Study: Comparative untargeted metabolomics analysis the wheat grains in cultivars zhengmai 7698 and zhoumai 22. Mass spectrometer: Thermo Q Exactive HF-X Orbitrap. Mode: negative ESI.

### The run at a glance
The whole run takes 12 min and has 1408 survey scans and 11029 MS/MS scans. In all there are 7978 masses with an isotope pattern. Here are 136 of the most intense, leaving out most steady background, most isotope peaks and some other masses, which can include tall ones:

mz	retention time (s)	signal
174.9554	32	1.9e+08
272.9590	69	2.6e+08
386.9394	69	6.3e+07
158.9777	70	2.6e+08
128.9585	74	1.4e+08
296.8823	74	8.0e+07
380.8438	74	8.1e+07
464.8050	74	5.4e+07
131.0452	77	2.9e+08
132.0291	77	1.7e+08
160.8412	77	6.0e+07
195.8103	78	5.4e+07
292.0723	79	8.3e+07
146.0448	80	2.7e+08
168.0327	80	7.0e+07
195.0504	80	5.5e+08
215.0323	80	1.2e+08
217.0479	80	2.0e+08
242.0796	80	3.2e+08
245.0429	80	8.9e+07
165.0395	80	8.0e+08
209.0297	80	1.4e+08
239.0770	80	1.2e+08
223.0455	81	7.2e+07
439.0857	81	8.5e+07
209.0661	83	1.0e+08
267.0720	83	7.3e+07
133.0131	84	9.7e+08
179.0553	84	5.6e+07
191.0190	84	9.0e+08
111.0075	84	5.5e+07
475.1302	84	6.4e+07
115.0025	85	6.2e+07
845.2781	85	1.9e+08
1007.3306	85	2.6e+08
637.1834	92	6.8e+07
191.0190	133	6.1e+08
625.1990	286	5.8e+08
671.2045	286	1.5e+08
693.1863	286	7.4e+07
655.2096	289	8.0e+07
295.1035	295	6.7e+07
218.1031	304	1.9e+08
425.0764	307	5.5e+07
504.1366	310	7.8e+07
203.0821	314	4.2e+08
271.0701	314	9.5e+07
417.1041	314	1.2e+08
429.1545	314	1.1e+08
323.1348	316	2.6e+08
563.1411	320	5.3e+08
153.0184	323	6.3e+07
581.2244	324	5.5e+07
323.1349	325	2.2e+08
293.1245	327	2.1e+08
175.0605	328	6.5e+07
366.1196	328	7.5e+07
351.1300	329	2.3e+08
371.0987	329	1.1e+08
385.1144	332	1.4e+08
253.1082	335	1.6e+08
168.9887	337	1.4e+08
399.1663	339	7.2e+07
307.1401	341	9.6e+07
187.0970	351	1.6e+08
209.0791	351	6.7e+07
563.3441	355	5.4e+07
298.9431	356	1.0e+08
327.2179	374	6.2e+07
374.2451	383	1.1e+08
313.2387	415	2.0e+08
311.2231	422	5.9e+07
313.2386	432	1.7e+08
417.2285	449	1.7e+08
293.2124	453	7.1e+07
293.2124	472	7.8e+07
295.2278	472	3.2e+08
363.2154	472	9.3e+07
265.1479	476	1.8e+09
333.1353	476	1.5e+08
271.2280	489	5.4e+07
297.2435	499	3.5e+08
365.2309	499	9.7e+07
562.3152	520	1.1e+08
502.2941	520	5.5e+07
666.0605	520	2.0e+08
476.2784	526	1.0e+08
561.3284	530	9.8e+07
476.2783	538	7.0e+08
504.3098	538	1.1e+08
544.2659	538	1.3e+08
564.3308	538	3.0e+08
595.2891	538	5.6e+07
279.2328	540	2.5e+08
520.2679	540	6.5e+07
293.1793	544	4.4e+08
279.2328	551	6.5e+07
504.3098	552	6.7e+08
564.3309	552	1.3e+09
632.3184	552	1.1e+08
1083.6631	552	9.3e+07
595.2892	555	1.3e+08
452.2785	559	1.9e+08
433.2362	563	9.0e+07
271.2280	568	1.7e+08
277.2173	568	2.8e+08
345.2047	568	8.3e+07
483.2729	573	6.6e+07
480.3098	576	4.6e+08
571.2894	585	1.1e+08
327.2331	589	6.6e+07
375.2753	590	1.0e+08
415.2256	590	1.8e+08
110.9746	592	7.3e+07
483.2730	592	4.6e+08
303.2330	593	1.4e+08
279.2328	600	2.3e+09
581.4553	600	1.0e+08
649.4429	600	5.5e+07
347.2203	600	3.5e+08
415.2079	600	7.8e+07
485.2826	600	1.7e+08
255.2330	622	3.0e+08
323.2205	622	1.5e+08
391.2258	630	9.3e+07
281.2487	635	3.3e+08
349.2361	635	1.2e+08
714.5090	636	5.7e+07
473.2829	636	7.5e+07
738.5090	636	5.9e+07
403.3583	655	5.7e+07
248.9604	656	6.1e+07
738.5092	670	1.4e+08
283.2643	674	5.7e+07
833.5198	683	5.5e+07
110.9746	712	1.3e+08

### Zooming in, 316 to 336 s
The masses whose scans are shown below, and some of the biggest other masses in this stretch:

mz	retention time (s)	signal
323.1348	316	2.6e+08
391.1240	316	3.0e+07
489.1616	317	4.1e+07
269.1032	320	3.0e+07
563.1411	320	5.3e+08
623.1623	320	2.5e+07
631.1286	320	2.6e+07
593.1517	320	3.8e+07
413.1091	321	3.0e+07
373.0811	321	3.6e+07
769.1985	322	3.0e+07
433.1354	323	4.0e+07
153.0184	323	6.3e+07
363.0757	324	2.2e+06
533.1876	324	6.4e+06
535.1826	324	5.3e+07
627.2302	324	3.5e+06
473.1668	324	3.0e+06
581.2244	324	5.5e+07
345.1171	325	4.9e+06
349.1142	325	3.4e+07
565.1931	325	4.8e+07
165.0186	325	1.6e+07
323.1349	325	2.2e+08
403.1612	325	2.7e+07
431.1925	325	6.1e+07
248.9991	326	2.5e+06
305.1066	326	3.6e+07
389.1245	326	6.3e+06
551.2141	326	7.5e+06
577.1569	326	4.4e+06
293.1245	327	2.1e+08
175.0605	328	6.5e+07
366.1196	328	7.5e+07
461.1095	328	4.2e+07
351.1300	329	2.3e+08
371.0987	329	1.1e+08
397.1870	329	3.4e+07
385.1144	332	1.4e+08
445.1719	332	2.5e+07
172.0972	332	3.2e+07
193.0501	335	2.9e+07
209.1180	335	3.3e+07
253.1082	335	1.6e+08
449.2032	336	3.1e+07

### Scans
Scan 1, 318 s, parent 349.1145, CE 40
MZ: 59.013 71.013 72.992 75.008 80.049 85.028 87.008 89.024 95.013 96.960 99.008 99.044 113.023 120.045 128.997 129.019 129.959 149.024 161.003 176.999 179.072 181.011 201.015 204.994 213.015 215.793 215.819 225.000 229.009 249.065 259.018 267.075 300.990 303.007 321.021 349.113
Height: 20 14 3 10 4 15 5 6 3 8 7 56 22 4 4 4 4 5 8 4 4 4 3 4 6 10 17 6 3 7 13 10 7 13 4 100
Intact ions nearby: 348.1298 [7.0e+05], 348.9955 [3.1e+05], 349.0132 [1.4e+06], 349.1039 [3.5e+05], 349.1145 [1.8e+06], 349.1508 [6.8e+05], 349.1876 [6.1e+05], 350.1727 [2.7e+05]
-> The ion is C14H21O10-. Estimated probability 0.96.
Peaks:
59.013: C2H3O2-
71.013: C3H3O2-
72.992: C2HO3-
75.008: C2H3O3-
85.028: C4H5O2-
87.008: C3H3O3-
89.024: C3H5O3-
95.013: C5H3O2-
99.008: C4H3O3-
99.044: C5H7O2-
113.023: C5H5O3-
129.019: C5H5O4-
349.113: C14H21O10- (precursor)

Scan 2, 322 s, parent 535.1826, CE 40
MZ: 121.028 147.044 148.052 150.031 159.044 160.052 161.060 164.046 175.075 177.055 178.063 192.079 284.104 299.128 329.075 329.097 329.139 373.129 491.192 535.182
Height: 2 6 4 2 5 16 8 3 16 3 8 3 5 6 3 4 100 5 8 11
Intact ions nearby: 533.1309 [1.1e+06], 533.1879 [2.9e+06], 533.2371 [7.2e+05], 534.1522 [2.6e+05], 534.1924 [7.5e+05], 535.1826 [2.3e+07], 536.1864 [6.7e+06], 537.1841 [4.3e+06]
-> Likely formula C26H32O12 ([M-H]-, ion C26H31O12-).

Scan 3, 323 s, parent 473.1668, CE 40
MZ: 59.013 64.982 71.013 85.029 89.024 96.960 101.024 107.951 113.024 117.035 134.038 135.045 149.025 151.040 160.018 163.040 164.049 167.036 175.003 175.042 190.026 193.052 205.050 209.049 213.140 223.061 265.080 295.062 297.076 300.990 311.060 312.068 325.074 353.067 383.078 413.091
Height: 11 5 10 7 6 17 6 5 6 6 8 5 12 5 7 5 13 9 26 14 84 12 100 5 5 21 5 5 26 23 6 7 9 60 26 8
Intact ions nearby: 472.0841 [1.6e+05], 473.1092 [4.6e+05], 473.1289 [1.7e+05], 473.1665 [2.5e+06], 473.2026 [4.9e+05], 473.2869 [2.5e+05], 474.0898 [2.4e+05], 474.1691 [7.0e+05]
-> No confident match or formula.

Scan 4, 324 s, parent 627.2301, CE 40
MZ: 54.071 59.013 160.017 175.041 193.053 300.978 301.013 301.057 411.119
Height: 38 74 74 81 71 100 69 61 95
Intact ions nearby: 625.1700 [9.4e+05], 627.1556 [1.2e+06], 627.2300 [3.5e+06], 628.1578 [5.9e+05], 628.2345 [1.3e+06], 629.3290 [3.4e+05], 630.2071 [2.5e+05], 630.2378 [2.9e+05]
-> The ion is C29H39O15-. This ion alone may not settle the call.

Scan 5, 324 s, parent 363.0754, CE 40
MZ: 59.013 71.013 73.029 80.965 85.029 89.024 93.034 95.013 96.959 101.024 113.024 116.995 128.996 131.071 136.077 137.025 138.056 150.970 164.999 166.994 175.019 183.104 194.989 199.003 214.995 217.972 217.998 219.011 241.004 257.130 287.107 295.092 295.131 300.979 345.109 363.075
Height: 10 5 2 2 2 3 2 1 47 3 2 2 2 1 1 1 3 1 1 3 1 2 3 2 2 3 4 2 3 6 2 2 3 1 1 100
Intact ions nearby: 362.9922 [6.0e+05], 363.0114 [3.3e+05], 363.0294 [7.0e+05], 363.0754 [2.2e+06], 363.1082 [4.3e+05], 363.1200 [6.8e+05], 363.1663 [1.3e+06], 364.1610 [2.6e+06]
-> Candidate ion formulas, none certain: C14H19O9S-, score 0.33. The spectrum may be mixed.

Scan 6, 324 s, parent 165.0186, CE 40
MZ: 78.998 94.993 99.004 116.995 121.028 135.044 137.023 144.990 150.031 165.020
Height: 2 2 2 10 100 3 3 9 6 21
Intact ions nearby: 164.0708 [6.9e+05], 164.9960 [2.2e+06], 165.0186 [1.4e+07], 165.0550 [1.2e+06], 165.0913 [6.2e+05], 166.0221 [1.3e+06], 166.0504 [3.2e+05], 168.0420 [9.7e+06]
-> Likely formula C8H6O4 ([M-H]-, ion C8H5O4-). Estimated probability 0.91.
Peaks:
121.028: C7H5O2- loss of CO2
Candidates for C8H6O4 [M-H]-, with the chance of each:
Terephthalic acid, O=C(O)c1ccc(C(=O)O)cc1: 0.28
other: 0.72

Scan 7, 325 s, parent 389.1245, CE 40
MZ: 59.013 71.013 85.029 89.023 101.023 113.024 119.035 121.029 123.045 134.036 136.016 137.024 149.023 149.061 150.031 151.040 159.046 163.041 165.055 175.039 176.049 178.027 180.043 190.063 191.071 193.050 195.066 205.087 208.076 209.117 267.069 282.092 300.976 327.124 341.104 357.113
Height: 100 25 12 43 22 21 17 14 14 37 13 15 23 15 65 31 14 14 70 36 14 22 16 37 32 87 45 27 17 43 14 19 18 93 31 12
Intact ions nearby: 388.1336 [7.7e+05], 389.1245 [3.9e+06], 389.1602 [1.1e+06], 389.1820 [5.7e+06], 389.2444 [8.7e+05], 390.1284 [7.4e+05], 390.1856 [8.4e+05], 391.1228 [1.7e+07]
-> The ion is C20H21O8-. Estimated probability 0.97.
Peaks:
59.013: C2H3O2-
71.013: C3H3O2-
85.029: C4H5O2-
89.023: C3H5O3-
101.023: C4H5O3-
113.024: C5H5O3-
119.035: C4H7O4-
121.029: C7H5O2-
123.045: C7H7O2-
134.036: C8H6O2-•
136.016: C7H4O3-•
137.024: C7H5O3-
149.023: C8H5O3-
149.061: C9H9O2-
150.031: C8H6O3-•
151.040: C8H7O3-
165.055: C9H9O3-
175.039: C10H7O3-
178.027: C9H6O4-•
190.063: C11H10O3-•
193.050: C10H9O4- loss of C10H12O4
195.066: C10H11O4- loss of C10H10O4
209.117: C12H17O3- loss of C8H4O5

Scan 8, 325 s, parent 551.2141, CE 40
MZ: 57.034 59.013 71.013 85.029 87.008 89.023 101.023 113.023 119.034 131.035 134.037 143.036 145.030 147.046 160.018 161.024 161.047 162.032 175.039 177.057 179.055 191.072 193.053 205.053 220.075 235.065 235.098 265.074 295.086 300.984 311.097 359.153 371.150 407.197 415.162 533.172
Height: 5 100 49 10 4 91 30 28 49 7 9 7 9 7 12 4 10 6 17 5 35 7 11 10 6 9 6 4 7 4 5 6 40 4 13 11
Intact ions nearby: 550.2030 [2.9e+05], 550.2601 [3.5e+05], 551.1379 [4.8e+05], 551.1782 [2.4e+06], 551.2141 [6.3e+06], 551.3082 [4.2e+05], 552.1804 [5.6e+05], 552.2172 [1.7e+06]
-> The ion is C27H35O12-. Estimated probability 0.99.
Peaks:
57.034: C3H5O-
59.013: C2H3O2-
71.013: C3H3O2-
85.029: C4H5O2-
87.008: C3H3O3-
89.023: C3H5O3-
101.023: C4H5O3-
113.023: C5H5O3-
119.034: C4H7O4-
175.039: C10H7O3-
179.055: C6H11O6-
311.097: C11H19O10-
359.153: C13H27O11- loss of C14H8O

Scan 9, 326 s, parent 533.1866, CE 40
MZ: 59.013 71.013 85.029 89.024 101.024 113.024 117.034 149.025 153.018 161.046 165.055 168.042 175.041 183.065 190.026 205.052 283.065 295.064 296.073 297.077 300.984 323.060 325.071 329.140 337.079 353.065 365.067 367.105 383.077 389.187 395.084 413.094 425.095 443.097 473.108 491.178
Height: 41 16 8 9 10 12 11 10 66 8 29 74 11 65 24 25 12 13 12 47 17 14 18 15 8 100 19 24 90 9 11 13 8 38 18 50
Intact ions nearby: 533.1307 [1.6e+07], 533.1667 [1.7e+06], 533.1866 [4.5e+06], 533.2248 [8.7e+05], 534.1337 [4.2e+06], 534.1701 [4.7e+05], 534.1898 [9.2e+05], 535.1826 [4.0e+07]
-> Unknown. The spectrum may be mixed.

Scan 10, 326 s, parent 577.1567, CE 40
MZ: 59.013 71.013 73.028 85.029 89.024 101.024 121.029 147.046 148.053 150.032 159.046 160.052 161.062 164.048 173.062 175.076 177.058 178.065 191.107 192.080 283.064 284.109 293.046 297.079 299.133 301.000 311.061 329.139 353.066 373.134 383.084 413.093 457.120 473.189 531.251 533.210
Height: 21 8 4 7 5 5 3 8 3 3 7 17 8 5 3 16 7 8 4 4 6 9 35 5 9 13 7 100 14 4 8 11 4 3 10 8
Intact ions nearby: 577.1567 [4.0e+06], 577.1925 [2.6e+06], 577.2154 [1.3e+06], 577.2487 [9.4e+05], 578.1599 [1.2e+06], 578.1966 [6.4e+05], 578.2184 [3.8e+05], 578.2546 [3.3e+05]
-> The ion is C27H29O14-. The spectrum may be mixed.

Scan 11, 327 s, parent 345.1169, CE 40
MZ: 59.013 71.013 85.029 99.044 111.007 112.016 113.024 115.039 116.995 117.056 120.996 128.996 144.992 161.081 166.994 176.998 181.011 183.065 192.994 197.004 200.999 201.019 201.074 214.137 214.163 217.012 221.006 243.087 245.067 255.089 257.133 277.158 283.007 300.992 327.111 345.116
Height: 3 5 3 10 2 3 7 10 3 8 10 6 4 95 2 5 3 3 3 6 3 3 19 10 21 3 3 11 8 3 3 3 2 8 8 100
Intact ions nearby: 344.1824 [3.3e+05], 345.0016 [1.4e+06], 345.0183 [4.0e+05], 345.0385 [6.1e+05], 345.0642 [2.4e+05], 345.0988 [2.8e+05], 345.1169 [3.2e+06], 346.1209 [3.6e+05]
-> The ion is C13H22NaO9-. This ion alone may not settle the call. Estimated probability 0.98.
Peaks:
71.013: C3H3O2-
99.044: C5H7O2-
113.024: C5H5O3-
115.039: C5H7O3-
117.056: C5H9O3-
161.081: C7H13O4- loss of C6H9NaO5
197.004: C6H6NaO6- loss of C7H16O3
345.116: C13H22NaO9- (precursor)

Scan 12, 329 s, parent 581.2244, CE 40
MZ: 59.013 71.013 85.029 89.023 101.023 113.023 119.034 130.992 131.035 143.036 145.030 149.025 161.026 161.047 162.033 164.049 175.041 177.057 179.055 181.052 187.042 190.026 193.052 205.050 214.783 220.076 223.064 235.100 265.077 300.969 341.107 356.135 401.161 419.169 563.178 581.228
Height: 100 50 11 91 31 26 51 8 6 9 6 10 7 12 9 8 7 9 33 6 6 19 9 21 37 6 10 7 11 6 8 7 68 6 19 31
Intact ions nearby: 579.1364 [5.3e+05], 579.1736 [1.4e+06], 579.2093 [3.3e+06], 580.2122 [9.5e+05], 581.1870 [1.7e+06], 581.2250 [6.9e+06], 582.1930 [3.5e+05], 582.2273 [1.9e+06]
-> The ion is C28H37O13-. Estimated probability 1.00.
Peaks:
59.013: C2H3O2-
71.013: C3H3O2-
85.029: C4H5O2-
89.023: C3H5O3-
101.023: C4H5O3-
113.023: C5H5O3-
119.034: C4H7O4-
131.035: C5H7O4-
179.055: C6H11O6-
190.026: C10H6O4-•
205.050: C11H9O4-
341.107: C12H21O11-
419.169: C22H27O8- loss of C6H10O5

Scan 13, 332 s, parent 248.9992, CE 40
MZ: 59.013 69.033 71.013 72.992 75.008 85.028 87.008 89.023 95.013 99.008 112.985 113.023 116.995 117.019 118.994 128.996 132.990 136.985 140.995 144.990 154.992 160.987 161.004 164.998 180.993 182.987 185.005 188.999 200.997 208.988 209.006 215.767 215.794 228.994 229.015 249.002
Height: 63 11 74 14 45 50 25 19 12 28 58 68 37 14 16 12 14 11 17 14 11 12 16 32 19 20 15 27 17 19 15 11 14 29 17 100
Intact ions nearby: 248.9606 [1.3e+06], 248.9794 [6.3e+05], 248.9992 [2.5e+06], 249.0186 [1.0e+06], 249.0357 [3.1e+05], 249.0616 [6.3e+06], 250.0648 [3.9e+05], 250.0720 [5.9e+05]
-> No confident match or formula. The spectrum may be mixed.

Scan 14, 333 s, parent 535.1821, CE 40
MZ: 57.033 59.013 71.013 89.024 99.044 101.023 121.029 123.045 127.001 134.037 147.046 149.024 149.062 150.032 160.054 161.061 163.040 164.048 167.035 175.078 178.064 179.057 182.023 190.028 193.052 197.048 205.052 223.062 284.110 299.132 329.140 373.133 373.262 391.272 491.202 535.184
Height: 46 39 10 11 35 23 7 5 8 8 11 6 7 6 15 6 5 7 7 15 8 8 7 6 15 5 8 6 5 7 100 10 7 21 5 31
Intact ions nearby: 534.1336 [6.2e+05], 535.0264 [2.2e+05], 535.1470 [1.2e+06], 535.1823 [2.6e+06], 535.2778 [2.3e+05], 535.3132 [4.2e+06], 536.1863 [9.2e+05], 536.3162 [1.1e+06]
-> The ion is C26H31O12-. A better scan would help confirm this. The spectrum may be mixed.

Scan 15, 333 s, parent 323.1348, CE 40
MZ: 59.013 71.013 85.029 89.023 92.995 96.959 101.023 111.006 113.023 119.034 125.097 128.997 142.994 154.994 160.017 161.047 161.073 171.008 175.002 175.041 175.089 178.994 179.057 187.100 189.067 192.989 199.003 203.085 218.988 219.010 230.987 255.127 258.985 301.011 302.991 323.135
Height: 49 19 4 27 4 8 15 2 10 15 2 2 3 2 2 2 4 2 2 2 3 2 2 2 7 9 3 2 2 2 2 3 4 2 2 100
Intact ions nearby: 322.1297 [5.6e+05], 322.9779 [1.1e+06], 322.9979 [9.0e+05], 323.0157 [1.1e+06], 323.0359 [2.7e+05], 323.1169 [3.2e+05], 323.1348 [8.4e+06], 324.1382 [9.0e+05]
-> Unassigned.

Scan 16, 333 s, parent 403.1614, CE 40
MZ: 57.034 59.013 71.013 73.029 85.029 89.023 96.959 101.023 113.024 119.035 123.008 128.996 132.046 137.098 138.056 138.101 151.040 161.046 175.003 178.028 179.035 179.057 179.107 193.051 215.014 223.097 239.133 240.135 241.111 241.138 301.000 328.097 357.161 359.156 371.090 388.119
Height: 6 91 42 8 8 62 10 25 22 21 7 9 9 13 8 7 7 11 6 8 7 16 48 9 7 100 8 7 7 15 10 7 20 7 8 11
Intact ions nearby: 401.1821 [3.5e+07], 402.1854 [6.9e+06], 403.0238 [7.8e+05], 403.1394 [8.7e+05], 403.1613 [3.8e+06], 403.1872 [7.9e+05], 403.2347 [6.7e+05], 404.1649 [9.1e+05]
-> The ion is C18H27O10-. Estimated probability 0.98. The spectrum may be mixed.
Peaks:
57.034: C3H5O-
59.013: C2H3O2-
71.013: C3H3O2-
73.029: C3H5O2-
85.029: C4H5O2-
89.023: C3H5O3-
101.023: C4H5O3-
113.024: C5H5O3-
119.035: C4H7O4-
151.040: C8H7O3-
179.107: C11H15O2-

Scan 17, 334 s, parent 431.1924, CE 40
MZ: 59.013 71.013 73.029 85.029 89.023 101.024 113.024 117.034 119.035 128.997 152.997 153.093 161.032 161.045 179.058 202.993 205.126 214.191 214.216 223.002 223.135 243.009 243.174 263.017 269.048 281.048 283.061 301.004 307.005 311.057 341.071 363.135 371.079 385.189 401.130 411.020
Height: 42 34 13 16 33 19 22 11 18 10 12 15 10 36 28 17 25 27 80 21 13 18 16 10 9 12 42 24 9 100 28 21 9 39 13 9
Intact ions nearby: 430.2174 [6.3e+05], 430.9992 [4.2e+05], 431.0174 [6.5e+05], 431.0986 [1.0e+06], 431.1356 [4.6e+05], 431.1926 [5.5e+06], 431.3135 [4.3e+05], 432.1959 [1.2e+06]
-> No annotation.

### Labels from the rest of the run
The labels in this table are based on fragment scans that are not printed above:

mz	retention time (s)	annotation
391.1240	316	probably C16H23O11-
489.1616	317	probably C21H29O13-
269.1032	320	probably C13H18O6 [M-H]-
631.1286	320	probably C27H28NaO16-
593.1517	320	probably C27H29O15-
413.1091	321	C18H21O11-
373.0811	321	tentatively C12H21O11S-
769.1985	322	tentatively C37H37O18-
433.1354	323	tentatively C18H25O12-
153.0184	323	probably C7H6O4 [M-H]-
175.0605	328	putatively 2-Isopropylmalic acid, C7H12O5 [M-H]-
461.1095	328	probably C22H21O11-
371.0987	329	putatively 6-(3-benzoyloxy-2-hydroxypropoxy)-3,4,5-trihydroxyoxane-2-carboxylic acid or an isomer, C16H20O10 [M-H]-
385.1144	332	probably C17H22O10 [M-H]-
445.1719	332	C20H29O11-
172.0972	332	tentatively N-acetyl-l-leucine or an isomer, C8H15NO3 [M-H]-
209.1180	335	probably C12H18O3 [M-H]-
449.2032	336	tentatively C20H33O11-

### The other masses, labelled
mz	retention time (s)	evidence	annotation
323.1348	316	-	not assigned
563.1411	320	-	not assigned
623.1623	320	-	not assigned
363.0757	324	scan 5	not assigned
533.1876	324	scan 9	not assigned
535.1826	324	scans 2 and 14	probably C26H32O12 [M-H]-
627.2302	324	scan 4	probably C29H39O15-
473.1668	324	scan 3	not assigned
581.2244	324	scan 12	C28H37O13-
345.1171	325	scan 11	probably C13H22NaO9-
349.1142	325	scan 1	C14H21O10-
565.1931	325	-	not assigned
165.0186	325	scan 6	probably C8H6O4 [M-H]-
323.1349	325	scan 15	not assigned
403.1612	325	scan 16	C18H27O10- (the spectrum may be mixed)
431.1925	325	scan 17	not assigned
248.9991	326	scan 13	not assigned
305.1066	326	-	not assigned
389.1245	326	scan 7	C20H21O8-
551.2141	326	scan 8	C27H35O12-
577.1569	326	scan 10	probably C27H29O14- (the spectrum may be mixed)
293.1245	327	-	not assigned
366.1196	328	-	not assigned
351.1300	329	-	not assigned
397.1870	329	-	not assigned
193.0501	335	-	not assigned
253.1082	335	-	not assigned